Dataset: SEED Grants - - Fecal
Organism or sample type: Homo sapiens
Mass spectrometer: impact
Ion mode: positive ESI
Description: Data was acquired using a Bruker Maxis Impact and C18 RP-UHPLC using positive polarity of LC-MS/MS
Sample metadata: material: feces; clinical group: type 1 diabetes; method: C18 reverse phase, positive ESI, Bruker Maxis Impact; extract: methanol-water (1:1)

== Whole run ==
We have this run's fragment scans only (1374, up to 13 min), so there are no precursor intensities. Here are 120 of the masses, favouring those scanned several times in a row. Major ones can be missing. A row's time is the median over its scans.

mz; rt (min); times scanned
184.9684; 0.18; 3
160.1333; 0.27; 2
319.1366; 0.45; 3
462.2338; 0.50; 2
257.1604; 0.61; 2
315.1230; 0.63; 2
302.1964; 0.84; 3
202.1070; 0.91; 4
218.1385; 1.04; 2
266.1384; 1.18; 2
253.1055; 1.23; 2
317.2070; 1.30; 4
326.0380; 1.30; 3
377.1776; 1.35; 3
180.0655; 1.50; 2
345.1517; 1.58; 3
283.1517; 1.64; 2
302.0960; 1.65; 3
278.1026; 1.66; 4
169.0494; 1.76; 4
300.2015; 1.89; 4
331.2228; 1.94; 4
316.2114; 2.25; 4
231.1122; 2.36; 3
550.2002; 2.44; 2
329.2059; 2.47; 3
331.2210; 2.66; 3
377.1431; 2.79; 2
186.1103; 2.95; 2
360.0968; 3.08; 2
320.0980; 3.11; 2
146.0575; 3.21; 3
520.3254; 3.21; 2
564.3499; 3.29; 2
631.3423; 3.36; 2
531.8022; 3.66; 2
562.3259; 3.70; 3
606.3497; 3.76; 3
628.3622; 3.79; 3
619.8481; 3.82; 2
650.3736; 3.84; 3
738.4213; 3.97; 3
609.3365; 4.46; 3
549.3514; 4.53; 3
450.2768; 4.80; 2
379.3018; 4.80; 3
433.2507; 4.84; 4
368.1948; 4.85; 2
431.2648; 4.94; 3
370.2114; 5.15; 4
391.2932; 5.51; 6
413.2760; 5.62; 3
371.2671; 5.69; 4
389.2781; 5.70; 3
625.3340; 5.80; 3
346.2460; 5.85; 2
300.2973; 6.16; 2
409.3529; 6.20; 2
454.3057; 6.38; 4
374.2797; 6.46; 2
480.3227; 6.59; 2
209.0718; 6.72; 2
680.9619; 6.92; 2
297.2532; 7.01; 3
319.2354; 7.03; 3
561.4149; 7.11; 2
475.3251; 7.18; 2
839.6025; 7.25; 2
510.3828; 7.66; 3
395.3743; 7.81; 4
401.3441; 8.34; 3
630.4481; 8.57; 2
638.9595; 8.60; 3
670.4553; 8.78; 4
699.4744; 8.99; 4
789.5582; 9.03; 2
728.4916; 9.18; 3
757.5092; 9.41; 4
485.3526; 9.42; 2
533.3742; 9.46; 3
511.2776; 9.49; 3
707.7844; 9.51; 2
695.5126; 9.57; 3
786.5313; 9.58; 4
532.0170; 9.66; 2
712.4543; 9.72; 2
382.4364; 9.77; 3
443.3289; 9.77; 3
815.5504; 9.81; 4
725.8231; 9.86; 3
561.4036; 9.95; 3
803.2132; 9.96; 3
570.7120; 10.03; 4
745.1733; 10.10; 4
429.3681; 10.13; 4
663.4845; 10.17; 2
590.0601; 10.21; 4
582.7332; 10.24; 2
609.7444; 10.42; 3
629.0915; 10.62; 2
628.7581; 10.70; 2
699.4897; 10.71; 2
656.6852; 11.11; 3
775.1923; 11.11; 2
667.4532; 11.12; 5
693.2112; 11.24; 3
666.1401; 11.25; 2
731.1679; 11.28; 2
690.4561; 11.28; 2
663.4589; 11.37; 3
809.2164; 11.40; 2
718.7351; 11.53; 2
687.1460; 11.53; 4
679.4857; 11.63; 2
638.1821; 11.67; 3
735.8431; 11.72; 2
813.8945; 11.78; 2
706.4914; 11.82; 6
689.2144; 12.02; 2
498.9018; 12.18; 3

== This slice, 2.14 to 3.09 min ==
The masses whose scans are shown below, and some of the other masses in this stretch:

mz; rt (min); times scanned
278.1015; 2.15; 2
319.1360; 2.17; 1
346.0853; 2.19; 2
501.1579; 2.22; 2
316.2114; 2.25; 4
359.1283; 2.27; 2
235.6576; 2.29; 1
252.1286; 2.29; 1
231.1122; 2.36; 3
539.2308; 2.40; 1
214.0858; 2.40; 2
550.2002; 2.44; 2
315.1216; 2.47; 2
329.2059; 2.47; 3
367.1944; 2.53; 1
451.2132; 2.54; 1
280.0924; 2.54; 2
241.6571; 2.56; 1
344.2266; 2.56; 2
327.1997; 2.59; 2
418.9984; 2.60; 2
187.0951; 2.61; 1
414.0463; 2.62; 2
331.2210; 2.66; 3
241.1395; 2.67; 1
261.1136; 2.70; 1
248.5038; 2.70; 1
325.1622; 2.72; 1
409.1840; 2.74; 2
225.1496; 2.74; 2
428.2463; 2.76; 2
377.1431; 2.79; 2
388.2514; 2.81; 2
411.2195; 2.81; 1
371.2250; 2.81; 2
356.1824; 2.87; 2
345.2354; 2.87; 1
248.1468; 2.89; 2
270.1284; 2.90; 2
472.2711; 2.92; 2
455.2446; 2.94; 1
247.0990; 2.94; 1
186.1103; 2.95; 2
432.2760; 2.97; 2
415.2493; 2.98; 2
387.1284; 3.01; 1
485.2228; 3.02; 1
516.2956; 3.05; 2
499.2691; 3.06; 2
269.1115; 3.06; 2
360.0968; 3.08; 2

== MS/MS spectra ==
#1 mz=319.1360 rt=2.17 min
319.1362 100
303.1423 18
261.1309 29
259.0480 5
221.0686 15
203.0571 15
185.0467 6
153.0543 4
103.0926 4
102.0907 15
Unknown.

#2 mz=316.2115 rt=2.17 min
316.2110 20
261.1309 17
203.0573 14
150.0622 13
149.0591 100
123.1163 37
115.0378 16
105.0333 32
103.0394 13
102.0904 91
Fragments: 149.0591 C9H9O2+, 123.1163 C9H15+, 105.0333 C7H5O+, 102.0904 C5H12NO+. C16H30NO5+; most likely C16H29NO5 as [M+H]+. No structure assigned. Likely class: Fatty Acyls.
Chance of each structure for C16H29NO5 [M+H]+: COC(=O)CCC(=O)OCCN1C(C)(C)CC(O)CC1(C)C, p=21%; COC(=O)CCC(=O)OC1CC(C)(C)N(CCO)C(C)(C)C1 (in silico), p=6%; not listed, p=73%

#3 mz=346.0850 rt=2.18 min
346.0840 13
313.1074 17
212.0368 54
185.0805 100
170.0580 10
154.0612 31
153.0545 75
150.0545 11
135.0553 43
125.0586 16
C16H16N3O4S+; most likely C16H15N3O4S as [M+H]+. No structure assigned. Likely class: Benzimidazoles.

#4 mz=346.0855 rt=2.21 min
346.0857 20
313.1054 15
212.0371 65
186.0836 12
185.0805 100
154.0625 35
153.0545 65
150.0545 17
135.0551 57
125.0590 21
Peaks explained: 154.0625 C6H8N3O2+, 153.0545 C8H9O3+, 135.0551 C7H7N2O+. C16H16N3O4S+; most likely C16H15N3O4S as [M+H]+. No structure assigned. Likely class: Benzimidazoles.

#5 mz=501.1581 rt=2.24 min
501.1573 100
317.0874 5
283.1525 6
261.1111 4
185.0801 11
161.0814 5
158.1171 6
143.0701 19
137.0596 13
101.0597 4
C20H30NaO13+; most likely C20H30O13 as [M+Na]+. No structure assigned. A better scan would help confirm this.

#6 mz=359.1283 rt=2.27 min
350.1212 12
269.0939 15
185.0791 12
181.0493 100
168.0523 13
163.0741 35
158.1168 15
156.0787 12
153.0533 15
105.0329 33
Unknown.

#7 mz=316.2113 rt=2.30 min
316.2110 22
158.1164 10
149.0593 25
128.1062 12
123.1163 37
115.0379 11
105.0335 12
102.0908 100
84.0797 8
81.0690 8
C16H30NO5+; most likely C16H29NO5 as [M+H]+. No structure assigned. A better scan would help confirm this.
Chance of each structure for C16H29NO5 [M+H]+: COC(=O)CCC(=O)OCCN1C(C)(C)CC(O)CC1(C)C, p=9%; CC1(C)CC(OC(=O)CCCC(=O)O)CC(C)(C)N1CCO (in silico), p=3%; not listed, p=88%

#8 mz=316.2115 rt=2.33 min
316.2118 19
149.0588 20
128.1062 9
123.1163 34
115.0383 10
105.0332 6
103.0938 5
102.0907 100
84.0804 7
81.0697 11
C16H30NO5+; most likely C16H29NO5 as [M+H]+. No structure assigned. Likely class: Fatty Acyls.
Chance of each structure for C16H29NO5 [M+H]+: COC(=O)CCC(=O)OCCN1C(C)(C)CC(O)CC1(C)C, p=11%; CC1(C)CC(OC(=O)CCCC(=O)O)CC(C)(C)N1CCO (in silico), p=3%; COC(=O)CCC(=O)OC1CC(C)(C)N(CCO)C(C)(C)C1 (in silico), p=3%; not listed, p=83%

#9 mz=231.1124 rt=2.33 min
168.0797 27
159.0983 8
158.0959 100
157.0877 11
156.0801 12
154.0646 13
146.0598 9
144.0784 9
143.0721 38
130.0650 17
Tetrahydroharman-3-carboxylic acid, C13H14N2O2, [M+H]+, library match (level 2). SMILES C1(C)NC(C(=O)O)Cc2c1[nH]c1ccccc21. Belongs to Alkaloids and derivatives / Harmala alkaloids.

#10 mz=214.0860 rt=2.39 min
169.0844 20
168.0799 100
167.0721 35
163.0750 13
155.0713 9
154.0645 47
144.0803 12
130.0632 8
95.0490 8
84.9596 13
Elutes with scan 9, and the two masses fit one molecule, C13H14N2O2, as [M+H]+ there and [M+H-NH3]+ here. That would make the ion C13H12NO2+.

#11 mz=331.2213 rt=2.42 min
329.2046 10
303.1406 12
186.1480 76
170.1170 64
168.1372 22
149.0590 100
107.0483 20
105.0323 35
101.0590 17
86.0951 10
By mass alone: 86.0951 C5H12N+.

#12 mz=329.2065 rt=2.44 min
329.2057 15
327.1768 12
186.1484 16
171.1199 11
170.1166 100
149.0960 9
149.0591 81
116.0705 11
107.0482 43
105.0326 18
By mass alone: 116.0705 C5H10NO2+.

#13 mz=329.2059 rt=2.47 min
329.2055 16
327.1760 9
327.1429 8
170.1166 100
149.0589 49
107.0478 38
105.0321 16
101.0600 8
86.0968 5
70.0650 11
By mass alone: 86.0968 C5H12N+, 70.0650 C4H8N+.

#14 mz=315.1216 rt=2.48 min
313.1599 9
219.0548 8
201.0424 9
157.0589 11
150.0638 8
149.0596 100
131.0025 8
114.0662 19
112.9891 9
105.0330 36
Likely Diethylene glycol dibenzoate, O=C(OCCOCCOC(=O)c1ccccc1)c1ccccc1 (C18H18O5, [M+H]+). A better scan would help confirm this.
Chance of each structure for C18H18O5 [M+H]+: Diethylene glycol dibenzoate, O=C(OCCOCCOC(=O)c1ccccc1)c1ccccc1, p=79%; not listed, p=21%

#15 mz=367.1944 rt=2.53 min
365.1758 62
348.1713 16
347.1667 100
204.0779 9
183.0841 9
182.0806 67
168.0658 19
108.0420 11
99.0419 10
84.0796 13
By mass alone: 84.0796 C5H10N+.

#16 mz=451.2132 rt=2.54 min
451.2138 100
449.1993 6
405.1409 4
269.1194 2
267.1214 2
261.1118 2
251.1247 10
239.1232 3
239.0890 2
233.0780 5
No confident match or formula.

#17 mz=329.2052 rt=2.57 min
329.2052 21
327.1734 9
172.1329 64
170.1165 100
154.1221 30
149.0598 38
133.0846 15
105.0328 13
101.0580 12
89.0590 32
By mass alone: 89.0590 C4H9O2+.

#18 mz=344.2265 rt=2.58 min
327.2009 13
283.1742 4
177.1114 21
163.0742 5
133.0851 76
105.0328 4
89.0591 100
heptaethylene glycol, OCCOCCOCCOCCOCCOCCOCCO; C14H30O8, [M+NH4]+. No standard was run. Likely class: Organooxygen compounds.
Chance of each structure for C14H30O8 [M+NH4]+: heptaethylene glycol, OCCOCCOCCOCCOCCOCCOCCO, p=95%; not listed, p=5%

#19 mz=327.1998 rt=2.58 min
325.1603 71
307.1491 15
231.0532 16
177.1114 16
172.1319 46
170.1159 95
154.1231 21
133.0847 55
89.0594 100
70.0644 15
Appears at about the same time as scan 18, and the two masses fit one molecule, C14H30O8, as [M+NH4]+ there and [M+H]+ here. Without that clue: By mass alone: 89.0594 C4H9O2+, 70.0644 C4H8N+.

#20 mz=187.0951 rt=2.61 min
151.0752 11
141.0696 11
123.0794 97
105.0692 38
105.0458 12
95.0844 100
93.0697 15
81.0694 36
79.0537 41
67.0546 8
Peaks explained: 123.0794 C8H11O+, 105.0692 C8H9+, 95.0844 C7H11+, 93.0697 C7H9+, 81.0694 C6H9+, 79.0537 C6H7+. C9H15O4+; most likely C9H14O4 as [M+H]+. No structure assigned.

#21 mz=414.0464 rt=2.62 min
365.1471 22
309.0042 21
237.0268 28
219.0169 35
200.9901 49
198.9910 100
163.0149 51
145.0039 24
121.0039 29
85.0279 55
Peaks explained: 198.9910 C6H9Cl2O3+, 163.0149 C6H8ClO3+, 85.0279 C4H5O2+. Likely Sucralose, OCC1OC(OC2(CCl)OC(CCl)C(O)C2O)C(O)C(O)C1Cl or a close isomer (C12H19Cl3O8, [M+NH4]+). Likely class: Organooxygen compounds.
Chance of each structure for C12H19Cl3O8 [M+NH4]+: OCC1OC(CCl)(OC2OC(CCl)C(Cl)C(O)C2O)C(O)C1O, p=6%; Sucralose, OCC1OC(OC2(CCl)OC(CCl)C(O)C2O)C(O)C(O)C1Cl, p=6%; OCC1(OC2OC(CCl)C(Cl)C(O)C2O)OC(CCl)C(O)C1O, p=4%; not listed, p=84%

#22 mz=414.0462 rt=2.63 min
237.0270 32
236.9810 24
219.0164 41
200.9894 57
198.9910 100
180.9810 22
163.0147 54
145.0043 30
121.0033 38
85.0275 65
The ion is C12H23Cl3NO8+. Likely class: Organooxygen compounds.

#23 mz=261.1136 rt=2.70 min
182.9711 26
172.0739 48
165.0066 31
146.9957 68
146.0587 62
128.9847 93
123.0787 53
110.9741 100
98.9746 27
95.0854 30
Ion formula probably C15H17O4+. A better scan would help confirm this. Much of the strong signal is not assigned to this ion.

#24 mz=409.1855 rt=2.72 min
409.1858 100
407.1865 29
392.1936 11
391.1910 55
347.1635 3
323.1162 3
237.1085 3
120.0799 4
Ion formula probably C19H30NaO8+. A better scan would help confirm this.

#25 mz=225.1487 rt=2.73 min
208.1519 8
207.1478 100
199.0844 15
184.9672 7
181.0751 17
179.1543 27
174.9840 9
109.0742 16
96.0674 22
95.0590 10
Ion formula probably C13H21O3+. Another ion of the same compound would help confirm this. Much of the strong signal is not assigned to this ion.

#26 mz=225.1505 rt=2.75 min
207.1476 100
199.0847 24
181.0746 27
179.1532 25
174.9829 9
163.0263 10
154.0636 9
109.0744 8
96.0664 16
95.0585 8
Ion formula probably C13H21O3+. A better scan would help confirm this. Much of the strong signal is not assigned to this ion.

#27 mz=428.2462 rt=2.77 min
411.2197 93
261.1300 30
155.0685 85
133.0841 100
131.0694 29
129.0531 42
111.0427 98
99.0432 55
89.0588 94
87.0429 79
Losses from the precursor: NH3 to 411.2197. Assigned product ions: 411.2197 C18H35O10+, 111.0427 C6H7O2+, 89.0588 C4H9O2+. C18H38NO10+; most likely C18H34O10 as [M+NH4]+. No structure assigned.

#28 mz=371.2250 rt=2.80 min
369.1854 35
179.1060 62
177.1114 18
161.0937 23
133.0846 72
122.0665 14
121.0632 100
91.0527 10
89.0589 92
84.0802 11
By mass alone: 89.0589 C4H9O2+, 84.0802 C5H10N+.

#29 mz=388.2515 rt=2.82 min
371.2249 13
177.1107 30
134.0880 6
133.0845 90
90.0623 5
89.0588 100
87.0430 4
Losses from the precursor: NH3 to 371.2249. Peaks explained: 133.0845 C6H13O3+, 89.0588 C4H9O2+. Likely Octaethylene glycol, OCCOCCOCCOCCOCCOCCOCCOCCO (C16H34O9, [M+NH4]+). Likely class: Organooxygen compounds.
Chance of each structure for C16H34O9 [M+NH4]+: Octaethylene glycol, OCCOCCOCCOCCOCCOCCOCCOCCO, p=89%; not listed, p=11%

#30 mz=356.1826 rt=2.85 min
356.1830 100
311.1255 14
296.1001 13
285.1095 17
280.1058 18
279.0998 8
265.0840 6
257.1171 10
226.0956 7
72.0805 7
Losses from the precursor: C2H7N to 311.1255. Fragments: 311.1255 C19H19O4+, 285.1095 C17H17O4+, 257.1171 C16H17O3+. The ion is C21H26NO4+.

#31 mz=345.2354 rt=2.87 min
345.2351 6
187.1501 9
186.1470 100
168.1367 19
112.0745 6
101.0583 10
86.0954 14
C17H33N2O5+; most likely C17H32N2O5 as [M+H]+. No structure assigned. Likely class: Carboxylic acids and derivatives.

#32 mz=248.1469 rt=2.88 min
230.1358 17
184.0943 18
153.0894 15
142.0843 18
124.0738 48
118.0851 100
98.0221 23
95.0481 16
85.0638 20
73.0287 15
Losses from the precursor: H2O to 230.1358. Ion formula probably C11H22NO5+. This spectrum alone may not be enough to confirm it.

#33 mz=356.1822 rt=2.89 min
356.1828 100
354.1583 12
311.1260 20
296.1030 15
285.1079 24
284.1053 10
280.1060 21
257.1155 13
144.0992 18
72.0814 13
Losses from the precursor: C2H7N to 311.1260. The ion is C21H26NO4+. A better scan would help confirm this.

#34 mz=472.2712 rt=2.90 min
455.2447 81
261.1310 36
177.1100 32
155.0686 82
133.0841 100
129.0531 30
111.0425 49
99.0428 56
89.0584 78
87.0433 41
Losses from the precursor: NH3 to 455.2447. The ion is C20H42NO11+. A better scan would help confirm this. Much of the strong signal is not assigned to this ion.

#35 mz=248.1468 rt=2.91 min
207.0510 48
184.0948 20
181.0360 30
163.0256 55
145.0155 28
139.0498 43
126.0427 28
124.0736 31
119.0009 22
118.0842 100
Not annotated.

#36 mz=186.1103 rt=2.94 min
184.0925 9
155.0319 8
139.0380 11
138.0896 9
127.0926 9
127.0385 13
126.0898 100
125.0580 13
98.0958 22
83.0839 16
Losses from the precursor: C2H4O2 to 126.0898. By mass alone: 98.0958 C6H12N+, 83.0839 C6H11+.

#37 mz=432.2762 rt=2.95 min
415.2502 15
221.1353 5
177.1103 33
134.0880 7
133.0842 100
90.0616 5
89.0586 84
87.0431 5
Losses from the precursor: NH3 to 415.2502. The ion is C18H42NO10+. Much of the strong signal is not assigned to this ion.

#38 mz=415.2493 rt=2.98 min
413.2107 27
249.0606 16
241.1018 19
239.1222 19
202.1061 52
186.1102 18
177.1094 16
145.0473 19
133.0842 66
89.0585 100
The ion is C18H39O10+. A better scan would help confirm this. Much of the strong signal is not assigned to this ion.

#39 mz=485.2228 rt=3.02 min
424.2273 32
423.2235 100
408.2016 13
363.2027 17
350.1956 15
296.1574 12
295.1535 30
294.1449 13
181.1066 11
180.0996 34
Tentative formulas, best first: C25H33N4O4S+ 0.18.

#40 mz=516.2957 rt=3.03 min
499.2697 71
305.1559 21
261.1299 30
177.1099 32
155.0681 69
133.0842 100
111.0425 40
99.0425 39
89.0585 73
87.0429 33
Losses from the precursor: NH3 to 499.2697. Ion formula probably C22H46NO12+. A better scan would help confirm this. Much of the strong signal is not assigned to this ion.

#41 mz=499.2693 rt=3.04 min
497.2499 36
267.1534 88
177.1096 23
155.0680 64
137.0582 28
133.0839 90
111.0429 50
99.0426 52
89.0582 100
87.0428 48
Ion formula probably C22H43O12+. Another ion of the same compound would help confirm this. Much of the strong signal is not assigned to this ion.

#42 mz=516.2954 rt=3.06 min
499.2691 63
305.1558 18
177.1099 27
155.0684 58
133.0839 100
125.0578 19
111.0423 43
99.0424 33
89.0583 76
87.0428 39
Losses from the precursor: NH3 to 499.2691. By mass alone: 89.0583 C4H9O2+, 87.0428 C4H7O2+.

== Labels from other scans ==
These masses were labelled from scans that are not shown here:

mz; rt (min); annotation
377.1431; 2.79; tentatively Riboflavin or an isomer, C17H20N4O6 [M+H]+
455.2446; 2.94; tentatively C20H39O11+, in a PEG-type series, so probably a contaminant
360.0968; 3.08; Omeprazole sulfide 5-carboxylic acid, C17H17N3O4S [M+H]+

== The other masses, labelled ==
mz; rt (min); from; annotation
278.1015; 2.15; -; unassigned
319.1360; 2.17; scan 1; unassigned
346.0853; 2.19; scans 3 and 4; probably C16H15N3O4S [M+H]+
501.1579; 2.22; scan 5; probably C20H30O13 [M+Na]+
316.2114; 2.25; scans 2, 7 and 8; probably C16H29NO5 [M+H]+
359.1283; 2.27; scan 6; unassigned
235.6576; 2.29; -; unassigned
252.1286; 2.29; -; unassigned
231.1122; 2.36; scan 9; putatively Tetrahydroharman-3-carboxylic acid, C13H14N2O2 [M+H]+
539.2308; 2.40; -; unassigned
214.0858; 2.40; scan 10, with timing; probably [M+H-NH3]+ of the molecule that gives 231.1122 (putatively Tetrahydroharman-3-carboxylic acid)
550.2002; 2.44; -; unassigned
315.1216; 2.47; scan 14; likely Diethylene glycol dibenzoate, C18H18O5 [M+H]+, usually a lab contaminant
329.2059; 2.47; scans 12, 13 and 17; unassigned
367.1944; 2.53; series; likely a PEG-type polymer or detergent, in a series 44.026 Da apart in neutral mass
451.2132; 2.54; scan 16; unassigned
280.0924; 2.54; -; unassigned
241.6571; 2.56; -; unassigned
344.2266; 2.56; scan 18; heptaethylene glycol, C14H30O8 [M+NH4]+, usually a lab contaminant
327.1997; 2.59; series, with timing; probably [M+H]+ of the molecule that gives 344.2266 (heptaethylene glycol), usually a lab contaminant
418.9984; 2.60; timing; probably [M+Na]+ of the molecule that gives 414.0463 (likely Sucralose or an isomer)
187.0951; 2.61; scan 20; probably C9H14O4 [M+H]+
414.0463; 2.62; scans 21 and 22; likely Sucralose or an isomer, C12H19Cl3O8 [M+NH4]+
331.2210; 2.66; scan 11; unassigned
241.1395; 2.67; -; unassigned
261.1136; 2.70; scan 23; tentatively C15H17O4+ (the spectrum may be mixed)
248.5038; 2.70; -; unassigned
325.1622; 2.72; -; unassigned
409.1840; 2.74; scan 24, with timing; tentatively C19H30NaO8+, though it may just be [M+K]+ of the molecule that gives 388.2514 (likely Octaethylene glycol), usually a lab contaminant
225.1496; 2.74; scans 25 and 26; tentatively C13H21O3+ (the spectrum may be mixed)
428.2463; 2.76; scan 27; probably C18H34O10 [M+NH4]+, in a PEG-type series, so probably a contaminant
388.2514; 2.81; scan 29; likely Octaethylene glycol, C16H34O9 [M+NH4]+, usually a lab contaminant
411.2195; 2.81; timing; probably [M+H]+ of the molecule that gives 428.2463 (C18H34O10), in a PEG-type series, so probably a contaminant
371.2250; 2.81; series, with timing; probably [M+H]+ of the molecule that gives 388.2514 (likely Octaethylene glycol), usually a lab contaminant
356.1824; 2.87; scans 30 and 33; C21H26NO4+
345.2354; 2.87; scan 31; probably C17H32N2O5 [M+H]+
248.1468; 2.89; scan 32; tentatively C11H22NO5+
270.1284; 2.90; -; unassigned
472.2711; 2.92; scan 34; probably C20H42NO11+ (the spectrum may be mixed), in a PEG-type series, so probably a contaminant
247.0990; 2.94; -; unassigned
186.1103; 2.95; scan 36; unassigned
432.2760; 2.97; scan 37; probably C18H42NO10+ (the spectrum may be mixed)
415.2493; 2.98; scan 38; probably C18H39O10+ (the spectrum may be mixed), in a PEG-type series, so probably a contaminant
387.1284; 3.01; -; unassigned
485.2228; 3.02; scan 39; unassigned
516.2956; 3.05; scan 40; tentatively C22H46NO12+ (the spectrum may be mixed), in a PEG-type series, so probably a contaminant
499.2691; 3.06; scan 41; tentatively C22H43O12+ (the spectrum may be mixed), in a PEG-type series, so probably a contaminant
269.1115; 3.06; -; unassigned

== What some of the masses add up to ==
- At 2.36 min, 2 masses probably come from one molecule, putatively Tetrahydroharman-3-carboxylic acid (C13H14N2O2): 231.1122 [M+H]+ and 214.0858 [M+H-NH3]+.
- At 2.56 min, 2 masses probably come from one molecule, heptaethylene glycol (C14H30O8), usually a lab contaminant: 344.2266 [M+NH4]+ and 327.1997 [M+H]+.
- At 2.62 min, 2 masses probably come from one molecule, likely Sucralose or an isomer (C12H19Cl3O8): 414.0463 [M+NH4]+ and 418.9984 [M+Na]+.
- At 2.76 min, 2 masses probably come from one molecule, C18H34O10, in a PEG-type series, so probably a contaminant: 428.2463 [M+NH4]+ and 411.2195 [M+H]+.
- At 2.81 min, 2 masses probably come from one molecule, likely Octaethylene glycol (C16H34O9), usually a lab contaminant: 388.2514 [M+NH4]+ and 371.2250 [M+H]+.